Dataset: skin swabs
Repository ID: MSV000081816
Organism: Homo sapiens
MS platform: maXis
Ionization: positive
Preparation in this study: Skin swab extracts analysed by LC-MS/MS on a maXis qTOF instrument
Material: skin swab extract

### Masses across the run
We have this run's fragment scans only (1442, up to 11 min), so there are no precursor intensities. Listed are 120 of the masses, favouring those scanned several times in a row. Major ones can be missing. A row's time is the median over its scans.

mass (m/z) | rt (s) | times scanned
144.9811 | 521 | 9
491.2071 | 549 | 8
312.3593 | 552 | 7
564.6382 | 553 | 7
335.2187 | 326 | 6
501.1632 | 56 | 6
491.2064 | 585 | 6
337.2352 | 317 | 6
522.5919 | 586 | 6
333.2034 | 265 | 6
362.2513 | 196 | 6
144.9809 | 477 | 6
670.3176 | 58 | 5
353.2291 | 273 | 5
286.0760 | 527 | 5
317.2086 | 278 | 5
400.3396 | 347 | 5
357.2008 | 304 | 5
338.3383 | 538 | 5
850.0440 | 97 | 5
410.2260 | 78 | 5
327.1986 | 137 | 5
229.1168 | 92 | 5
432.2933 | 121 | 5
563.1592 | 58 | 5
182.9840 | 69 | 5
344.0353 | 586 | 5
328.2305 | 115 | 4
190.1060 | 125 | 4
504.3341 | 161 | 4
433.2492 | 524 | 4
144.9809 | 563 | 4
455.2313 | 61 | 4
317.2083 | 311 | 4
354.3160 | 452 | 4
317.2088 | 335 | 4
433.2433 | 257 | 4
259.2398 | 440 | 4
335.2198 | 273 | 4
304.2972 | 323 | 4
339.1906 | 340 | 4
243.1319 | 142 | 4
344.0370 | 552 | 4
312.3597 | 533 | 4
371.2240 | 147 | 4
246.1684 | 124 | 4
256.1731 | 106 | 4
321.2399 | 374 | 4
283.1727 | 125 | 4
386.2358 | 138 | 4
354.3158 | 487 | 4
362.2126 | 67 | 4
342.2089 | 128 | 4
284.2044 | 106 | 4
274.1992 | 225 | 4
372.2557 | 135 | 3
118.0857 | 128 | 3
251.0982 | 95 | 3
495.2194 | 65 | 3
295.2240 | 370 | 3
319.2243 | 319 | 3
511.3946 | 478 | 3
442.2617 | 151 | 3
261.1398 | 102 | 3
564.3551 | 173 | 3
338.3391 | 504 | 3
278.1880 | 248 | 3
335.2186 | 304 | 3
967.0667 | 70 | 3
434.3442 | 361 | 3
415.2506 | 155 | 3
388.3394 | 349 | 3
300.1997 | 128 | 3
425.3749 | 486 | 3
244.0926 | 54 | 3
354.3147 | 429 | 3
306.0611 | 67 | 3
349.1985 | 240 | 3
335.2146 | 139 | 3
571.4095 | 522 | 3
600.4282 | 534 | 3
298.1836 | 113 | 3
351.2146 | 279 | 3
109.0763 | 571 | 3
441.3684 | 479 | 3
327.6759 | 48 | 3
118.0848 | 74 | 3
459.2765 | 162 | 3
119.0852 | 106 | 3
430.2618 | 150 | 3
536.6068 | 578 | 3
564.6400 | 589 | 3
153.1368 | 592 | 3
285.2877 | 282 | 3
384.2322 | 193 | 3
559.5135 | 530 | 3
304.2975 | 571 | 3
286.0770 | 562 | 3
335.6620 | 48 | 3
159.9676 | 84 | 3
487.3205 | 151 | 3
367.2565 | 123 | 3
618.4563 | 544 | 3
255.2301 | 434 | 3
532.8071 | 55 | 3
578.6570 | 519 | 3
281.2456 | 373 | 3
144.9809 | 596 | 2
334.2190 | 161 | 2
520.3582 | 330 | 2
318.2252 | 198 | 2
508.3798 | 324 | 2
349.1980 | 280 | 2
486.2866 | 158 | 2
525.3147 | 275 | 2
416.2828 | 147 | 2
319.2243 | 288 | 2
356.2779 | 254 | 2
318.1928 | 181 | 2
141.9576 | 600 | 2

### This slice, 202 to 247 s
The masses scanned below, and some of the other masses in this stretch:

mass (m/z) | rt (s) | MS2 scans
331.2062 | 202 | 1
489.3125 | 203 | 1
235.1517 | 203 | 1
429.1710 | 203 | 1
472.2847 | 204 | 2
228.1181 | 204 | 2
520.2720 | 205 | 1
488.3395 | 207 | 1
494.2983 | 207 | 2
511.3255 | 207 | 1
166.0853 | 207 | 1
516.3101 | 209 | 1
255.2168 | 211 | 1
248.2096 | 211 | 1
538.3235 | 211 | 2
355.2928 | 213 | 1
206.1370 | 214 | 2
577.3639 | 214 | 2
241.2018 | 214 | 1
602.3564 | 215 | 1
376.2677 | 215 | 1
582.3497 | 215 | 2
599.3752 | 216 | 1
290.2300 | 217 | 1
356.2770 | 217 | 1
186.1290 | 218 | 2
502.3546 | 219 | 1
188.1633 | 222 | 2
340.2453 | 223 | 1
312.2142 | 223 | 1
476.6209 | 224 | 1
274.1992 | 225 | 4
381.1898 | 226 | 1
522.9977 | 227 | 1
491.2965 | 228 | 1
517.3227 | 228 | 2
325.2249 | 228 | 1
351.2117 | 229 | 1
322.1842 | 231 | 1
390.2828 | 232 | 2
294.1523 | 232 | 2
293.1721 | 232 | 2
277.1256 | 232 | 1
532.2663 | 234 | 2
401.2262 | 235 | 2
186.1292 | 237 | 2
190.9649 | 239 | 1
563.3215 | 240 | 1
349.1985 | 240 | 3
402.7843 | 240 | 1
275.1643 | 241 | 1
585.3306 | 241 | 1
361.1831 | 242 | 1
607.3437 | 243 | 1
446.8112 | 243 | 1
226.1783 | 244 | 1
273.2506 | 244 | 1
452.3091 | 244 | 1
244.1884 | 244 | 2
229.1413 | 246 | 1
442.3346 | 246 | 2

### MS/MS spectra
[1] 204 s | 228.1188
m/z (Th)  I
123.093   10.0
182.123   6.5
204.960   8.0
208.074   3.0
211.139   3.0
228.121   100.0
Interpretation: Composition C9H19NNaO4+; not identified further. Another ion of the same compound would help confirm this.

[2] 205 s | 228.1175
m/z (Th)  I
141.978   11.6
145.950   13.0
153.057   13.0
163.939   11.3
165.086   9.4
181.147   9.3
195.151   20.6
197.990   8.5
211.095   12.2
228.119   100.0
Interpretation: Ion formula probably C9H19NNaO4+. Another ion of the same compound would help confirm this.

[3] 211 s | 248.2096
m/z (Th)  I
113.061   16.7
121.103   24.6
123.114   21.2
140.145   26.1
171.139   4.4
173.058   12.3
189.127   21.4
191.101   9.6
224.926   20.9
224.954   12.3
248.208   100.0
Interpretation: Low-mass fragments fit 140.145 C9H18N+.

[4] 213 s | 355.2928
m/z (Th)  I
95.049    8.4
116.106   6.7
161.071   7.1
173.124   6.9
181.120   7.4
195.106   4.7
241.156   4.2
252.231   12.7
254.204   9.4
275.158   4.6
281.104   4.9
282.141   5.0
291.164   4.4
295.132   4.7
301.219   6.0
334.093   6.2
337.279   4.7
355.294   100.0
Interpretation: Candidate ion formulas, none certain: C20H39N2O3+, score 0.47.

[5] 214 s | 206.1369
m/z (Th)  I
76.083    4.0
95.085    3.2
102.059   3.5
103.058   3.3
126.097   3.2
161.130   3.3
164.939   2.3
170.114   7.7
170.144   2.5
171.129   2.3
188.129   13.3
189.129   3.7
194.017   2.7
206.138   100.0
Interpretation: Composition C9H20NO4+; not identified further. This scan alone may not settle the call.

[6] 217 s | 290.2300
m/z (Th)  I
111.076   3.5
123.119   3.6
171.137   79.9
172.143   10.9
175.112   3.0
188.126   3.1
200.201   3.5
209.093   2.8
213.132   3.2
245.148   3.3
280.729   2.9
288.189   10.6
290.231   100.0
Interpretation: Candidate ion formulas, none certain: C15H32NO4+, score 0.13.

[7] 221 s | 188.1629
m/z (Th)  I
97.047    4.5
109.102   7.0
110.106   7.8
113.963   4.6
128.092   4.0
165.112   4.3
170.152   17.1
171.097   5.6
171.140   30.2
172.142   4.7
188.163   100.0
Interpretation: Ion formula probably C10H22NO2+. Confidence 0.52.
Fragment ions:
109.102 = C8H13+
170.152 = C10H20NO+ (loss of H2O)
171.140 = C10H19O2+ (loss of NH3)
188.163 = C10H22NO2+ precursor
Candidates for C10H21NO2 [M+H]+, with the chance of each:
4-ethyl-N-(2-hydroxyethyl)hexanamide, CCC(CC)CCC(=O)NCCO: 14%
none of these: 86%

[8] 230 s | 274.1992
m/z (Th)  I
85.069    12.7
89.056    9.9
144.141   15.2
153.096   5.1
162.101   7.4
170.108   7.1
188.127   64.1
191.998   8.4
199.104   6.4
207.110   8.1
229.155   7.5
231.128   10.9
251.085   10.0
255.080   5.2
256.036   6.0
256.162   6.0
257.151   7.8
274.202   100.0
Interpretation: Ion formula probably C14H28NO4+. This scan alone may not settle the call.

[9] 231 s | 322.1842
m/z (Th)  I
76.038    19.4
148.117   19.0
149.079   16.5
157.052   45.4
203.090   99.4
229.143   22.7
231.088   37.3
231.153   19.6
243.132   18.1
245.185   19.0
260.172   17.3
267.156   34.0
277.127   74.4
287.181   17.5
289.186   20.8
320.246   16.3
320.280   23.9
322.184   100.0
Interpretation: Neutral losses: C2H7N to 277.127. Low-mass fragments fit 76.038 C2H6NO2+.

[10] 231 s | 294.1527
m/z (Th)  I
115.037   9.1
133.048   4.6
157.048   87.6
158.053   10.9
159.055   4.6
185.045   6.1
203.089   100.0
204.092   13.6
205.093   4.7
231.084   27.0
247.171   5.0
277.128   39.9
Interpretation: Tentatively Triethyl citrate, CCOC(=O)CC(O)(CC(=O)OCC)C(=O)OCC or a related isomer (C12H20O7, [M+NH4]+). Confidence 0.64.
Fragment ions:
115.037 = C5H7O3+ (loss of C7H17NO4)
133.048 = C5H9O4+ (loss of C7H15NO3)
157.048 = C7H9O4+
203.089 = C9H15O5+ (loss of C3H9NO2)
231.084 = C10H15O6+
277.128 = C12H21O7+ (loss of NH3)
Candidates for C12H20O7 [M+NH4]+, with the chance of each:
Triethyl citrate, CCOC(=O)CC(O)(CC(=O)OCC)C(=O)OCC: 45%
CCOC(=O)C1OC(C)(OCC)OC1C(=O)OCC: 12%
CCOC(=O)C(O)C1CCC(C(O)C(=O)OCC)O1: 8%
triethyl 1-hydroxypropane-1,2,3-tricarboxylate, CCOC(=O)CC(C(=O)OCC)C(O)C(=O)OCC: 7%
diethyl 3-hydroxy-3-(2-methoxyacetyl)pentanedioate, CCOC(=O)CC(O)(CC(=O)OCC)C(=O)COC: 5%
none of these: 23%

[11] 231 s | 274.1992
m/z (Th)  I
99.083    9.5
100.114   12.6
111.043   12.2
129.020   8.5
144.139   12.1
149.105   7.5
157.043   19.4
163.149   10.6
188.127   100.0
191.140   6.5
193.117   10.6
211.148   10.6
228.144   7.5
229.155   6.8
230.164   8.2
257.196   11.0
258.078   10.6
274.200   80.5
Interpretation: Ion formula probably C14H28NO4+. This scan alone may not settle the call. Confidence 0.82.
Fragment ions:
111.043 = C6H7O2+
144.139 = C8H18NO+ (loss of C6H10O3)
163.149 = C12H19+
188.127 = C9H18NO3+ (loss of C5H10O)
274.200 = C14H28NO4+ precursor

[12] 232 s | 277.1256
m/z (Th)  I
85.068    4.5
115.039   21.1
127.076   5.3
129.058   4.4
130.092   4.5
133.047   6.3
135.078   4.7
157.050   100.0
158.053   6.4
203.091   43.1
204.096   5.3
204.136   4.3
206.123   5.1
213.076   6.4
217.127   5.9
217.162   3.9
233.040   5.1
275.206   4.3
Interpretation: Comes out with scan 10, and together they fit one molecule, C12H20O7, as [M+NH4]+ there and [M+H]+ here. [M+H]+ of C12H20O7; best candidate, uncertain: Triethyl citrate, CCOC(=O)CC(O)(CC(=O)OCC)C(=O)OCC. This scan alone may not settle the call. Confidence 0.57.
Fragment ions:
115.039 = C5H7O3+ (loss of C7H14O4)
127.076 = C7H11O2+ (loss of C5H10O5)
157.050 = C7H9O4+ (loss of C5H12O3)
203.091 = C9H15O5+ (loss of C3H6O2)
213.076 = C10H13O5+
Candidates for C12H20O7 [M+H]+, with the chance of each:
Triethyl citrate, CCOC(=O)CC(O)(CC(=O)OCC)C(=O)OCC: 57%
triethyl 1-hydroxypropane-1,2,3-tricarboxylate, CCOC(=O)CC(C(=O)OCC)C(O)C(=O)OCC: 8%
none of these: 35%

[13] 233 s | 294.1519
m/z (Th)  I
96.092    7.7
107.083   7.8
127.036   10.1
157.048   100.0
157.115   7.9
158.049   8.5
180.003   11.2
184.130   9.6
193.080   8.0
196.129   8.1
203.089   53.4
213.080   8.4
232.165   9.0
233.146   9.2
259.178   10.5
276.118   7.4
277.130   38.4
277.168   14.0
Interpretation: Ion formula probably C12H24NO7+. Another ion of the same compound would help confirm this. Confidence 0.61.
Fragment ions:
157.048 = C7H9O4+
277.130 = C12H21O7+ (loss of NH3)

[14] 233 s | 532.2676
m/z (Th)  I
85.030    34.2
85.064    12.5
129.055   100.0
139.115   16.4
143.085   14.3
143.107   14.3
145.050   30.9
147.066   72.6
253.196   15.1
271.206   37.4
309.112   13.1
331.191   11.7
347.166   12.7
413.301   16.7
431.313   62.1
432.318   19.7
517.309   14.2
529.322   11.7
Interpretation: Low-mass fragments fit 85.030 C4H5O2+.

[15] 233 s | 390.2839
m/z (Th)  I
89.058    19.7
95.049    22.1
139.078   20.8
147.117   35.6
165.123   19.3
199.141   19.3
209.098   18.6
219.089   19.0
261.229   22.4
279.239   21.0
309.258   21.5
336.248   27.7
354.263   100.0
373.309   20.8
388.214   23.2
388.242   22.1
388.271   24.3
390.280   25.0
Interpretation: Ion formula probably C20H40NO6+. Some main peaks are unassigned, so the spectrum may be mixed.

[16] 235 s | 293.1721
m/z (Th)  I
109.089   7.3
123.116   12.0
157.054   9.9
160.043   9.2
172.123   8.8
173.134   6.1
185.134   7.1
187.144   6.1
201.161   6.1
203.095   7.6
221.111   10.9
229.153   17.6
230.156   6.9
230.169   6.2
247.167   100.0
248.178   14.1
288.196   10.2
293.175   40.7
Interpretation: Ion C17H25O4+, likely [M+H]+ of C17H24O4; structure open. This scan alone may not settle the call. Confidence 0.78.
Fragment ions:
123.116 = C9H15+ (loss of C8H10O4)
185.134 = C14H17+ (loss of C3H8O4)
247.167 = C16H23O2+ (loss of CH2O2)
293.175 = C17H25O4+ precursor

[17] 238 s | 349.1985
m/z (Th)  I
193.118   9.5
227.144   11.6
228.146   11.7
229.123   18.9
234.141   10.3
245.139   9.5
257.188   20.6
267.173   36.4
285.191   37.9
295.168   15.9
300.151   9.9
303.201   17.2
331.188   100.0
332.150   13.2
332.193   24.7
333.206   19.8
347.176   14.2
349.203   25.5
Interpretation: Ion formula probably C20H29O5+. Confidence 0.62.
Fragment ions:
227.144 = C16H19O+ (loss of C4H10O4)
229.123 = C15H17O2+ (loss of C5H12O3)
245.139 = C12H21O5+ (loss of C8H8)
257.188 = C18H25O+ (loss of C2H4O4)
267.173 = C19H23O+
295.168 = C20H23O2+ (loss of 3 H2O)
331.188 = C20H27O4+ (loss of H2O)
349.203 = C20H29O5+ precursor

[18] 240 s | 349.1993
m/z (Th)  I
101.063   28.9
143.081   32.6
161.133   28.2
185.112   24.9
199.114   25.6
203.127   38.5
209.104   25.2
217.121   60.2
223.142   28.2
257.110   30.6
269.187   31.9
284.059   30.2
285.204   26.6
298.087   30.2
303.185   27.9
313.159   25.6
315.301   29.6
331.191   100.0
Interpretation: Composition C20H29O5+; not identified further. This scan alone may not settle the call. Some main peaks are unassigned, so the spectrum may be mixed.

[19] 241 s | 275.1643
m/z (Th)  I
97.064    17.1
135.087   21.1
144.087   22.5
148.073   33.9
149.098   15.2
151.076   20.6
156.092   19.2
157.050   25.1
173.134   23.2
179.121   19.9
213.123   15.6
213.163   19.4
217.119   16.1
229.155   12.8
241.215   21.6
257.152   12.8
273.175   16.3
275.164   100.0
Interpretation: Ion formula probably C17H23O3+. Another ion of the same compound would help confirm this.

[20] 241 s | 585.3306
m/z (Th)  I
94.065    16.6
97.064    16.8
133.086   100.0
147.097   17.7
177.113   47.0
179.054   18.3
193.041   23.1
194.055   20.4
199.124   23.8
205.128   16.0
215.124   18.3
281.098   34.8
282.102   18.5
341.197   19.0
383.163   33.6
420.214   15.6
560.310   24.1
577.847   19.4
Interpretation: Candidate ion formulas, none certain: C31H45N4O7+, score 0.08.

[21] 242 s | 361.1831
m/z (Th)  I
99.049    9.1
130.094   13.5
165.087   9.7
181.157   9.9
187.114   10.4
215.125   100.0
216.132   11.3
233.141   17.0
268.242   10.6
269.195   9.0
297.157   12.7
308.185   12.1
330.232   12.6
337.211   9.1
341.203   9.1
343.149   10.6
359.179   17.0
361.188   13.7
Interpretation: Neutral losses: C6H10O4 to 215.125.

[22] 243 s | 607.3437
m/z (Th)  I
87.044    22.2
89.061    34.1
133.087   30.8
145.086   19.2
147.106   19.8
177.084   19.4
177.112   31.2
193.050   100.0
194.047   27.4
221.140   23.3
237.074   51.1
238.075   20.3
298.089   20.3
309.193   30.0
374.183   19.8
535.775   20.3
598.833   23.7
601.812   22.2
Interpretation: Low-mass fragments fit 89.061 C4H9O2+, 87.044 C4H7O2+. Often a marker: 89.061 (polyethylene glycol unit); isomers are possible.

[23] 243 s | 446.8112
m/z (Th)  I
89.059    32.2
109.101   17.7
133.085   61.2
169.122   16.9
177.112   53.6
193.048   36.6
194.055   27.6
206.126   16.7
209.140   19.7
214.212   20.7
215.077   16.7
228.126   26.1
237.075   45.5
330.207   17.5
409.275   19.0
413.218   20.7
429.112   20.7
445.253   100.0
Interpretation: Low-mass fragments fit 89.059 C4H9O2+. Often a marker: 89.059 (polyethylene glycol unit); isomers are possible.

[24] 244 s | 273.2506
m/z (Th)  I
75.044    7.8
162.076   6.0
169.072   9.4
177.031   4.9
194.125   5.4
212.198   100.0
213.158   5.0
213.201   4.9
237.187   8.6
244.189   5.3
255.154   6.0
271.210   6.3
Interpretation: Ion formula probably C15H33N2O2+. This scan alone may not settle the call. Confidence 0.74.
Fragment ions:
75.044 = C3H7O2+ (loss of C12H26N2)
212.198 = C13H26NO+ (loss of C2H7NO)

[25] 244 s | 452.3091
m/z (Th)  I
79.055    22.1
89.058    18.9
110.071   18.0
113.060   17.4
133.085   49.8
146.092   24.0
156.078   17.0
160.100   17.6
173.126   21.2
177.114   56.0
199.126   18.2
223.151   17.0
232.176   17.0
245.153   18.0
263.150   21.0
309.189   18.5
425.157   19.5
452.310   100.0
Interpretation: Low-mass fragments fit 89.058 C4H9O2+, 79.055 C6H7+. Often a marker: 89.058 (polyethylene glycol unit); isomers are possible.

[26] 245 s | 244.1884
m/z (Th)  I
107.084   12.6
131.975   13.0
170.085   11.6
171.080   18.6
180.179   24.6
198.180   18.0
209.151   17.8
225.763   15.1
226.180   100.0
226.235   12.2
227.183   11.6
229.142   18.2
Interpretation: Ion formula probably C13H26NO3+.

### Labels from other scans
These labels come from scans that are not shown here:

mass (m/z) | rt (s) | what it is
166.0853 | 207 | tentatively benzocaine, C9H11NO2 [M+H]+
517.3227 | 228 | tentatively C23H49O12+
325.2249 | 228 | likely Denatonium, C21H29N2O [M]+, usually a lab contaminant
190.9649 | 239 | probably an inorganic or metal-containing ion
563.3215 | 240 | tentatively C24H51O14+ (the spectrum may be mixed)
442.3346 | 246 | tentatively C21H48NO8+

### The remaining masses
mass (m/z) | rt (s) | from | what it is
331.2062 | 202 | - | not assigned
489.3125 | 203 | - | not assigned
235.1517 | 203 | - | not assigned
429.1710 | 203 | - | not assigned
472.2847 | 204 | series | probably a PEG-type polymer or detergent, in a series with steps of C2H4O
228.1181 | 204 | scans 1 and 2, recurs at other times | probably C9H19NNaO4+ (perhaps background, or a peak's tail)
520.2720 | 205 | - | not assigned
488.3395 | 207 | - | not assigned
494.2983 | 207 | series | probably a PEG-type polymer or detergent, in a series with steps of C2H4O
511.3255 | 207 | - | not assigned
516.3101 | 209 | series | probably a PEG-type polymer or detergent, in a series with steps of C2H4O
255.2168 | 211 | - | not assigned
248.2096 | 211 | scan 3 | not assigned
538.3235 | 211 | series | probably a PEG-type polymer or detergent, in a series with steps of C2H4O
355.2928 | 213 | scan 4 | not assigned
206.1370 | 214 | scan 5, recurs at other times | probably C9H20NO4+ (perhaps background, or a peak's tail)
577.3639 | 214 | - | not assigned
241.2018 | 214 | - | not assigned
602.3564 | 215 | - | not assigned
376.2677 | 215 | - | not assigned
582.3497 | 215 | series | probably a PEG-type polymer or detergent, in a series with steps of C2H4O
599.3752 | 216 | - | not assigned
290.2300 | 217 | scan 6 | not assigned
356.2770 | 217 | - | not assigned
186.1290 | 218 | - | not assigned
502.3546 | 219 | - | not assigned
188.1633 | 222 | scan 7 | tentatively C10H22NO2+
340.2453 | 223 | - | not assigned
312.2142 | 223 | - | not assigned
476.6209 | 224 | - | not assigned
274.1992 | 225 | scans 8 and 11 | tentatively C14H28NO4+
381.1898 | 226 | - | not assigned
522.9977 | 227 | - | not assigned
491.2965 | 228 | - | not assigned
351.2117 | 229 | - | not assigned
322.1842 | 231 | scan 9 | not assigned
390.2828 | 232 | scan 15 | tentatively C20H40NO6+ (the spectrum may be mixed)
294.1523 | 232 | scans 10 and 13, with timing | probably [M+NH4]+ of the molecule that gives 277.1256 (tentatively Triethyl citrate), usually a lab contaminant
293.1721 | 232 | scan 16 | probably C17H24O4 [M+H]+
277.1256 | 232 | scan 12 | tentatively Triethyl citrate, C12H20O7 [M+H]+, usually a lab contaminant
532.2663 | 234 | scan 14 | not assigned
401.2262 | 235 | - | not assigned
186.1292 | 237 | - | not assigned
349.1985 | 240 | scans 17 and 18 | tentatively C20H29O5+
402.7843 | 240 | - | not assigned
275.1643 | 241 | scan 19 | tentatively C17H23O3+
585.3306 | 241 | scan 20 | not assigned
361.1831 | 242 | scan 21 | not assigned
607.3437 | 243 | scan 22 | not assigned
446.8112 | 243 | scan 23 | not assigned
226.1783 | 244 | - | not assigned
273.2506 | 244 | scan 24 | tentatively C15H33N2O2+
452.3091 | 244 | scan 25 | not assigned
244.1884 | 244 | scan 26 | tentatively C13H26NO3+
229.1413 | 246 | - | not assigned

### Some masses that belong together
- At 232 s, 2 masses probably come from one molecule, tentatively Triethyl citrate (C12H20O7), usually a lab contaminant: 277.1256 [M+H]+ and 294.1523 [M+NH4]+.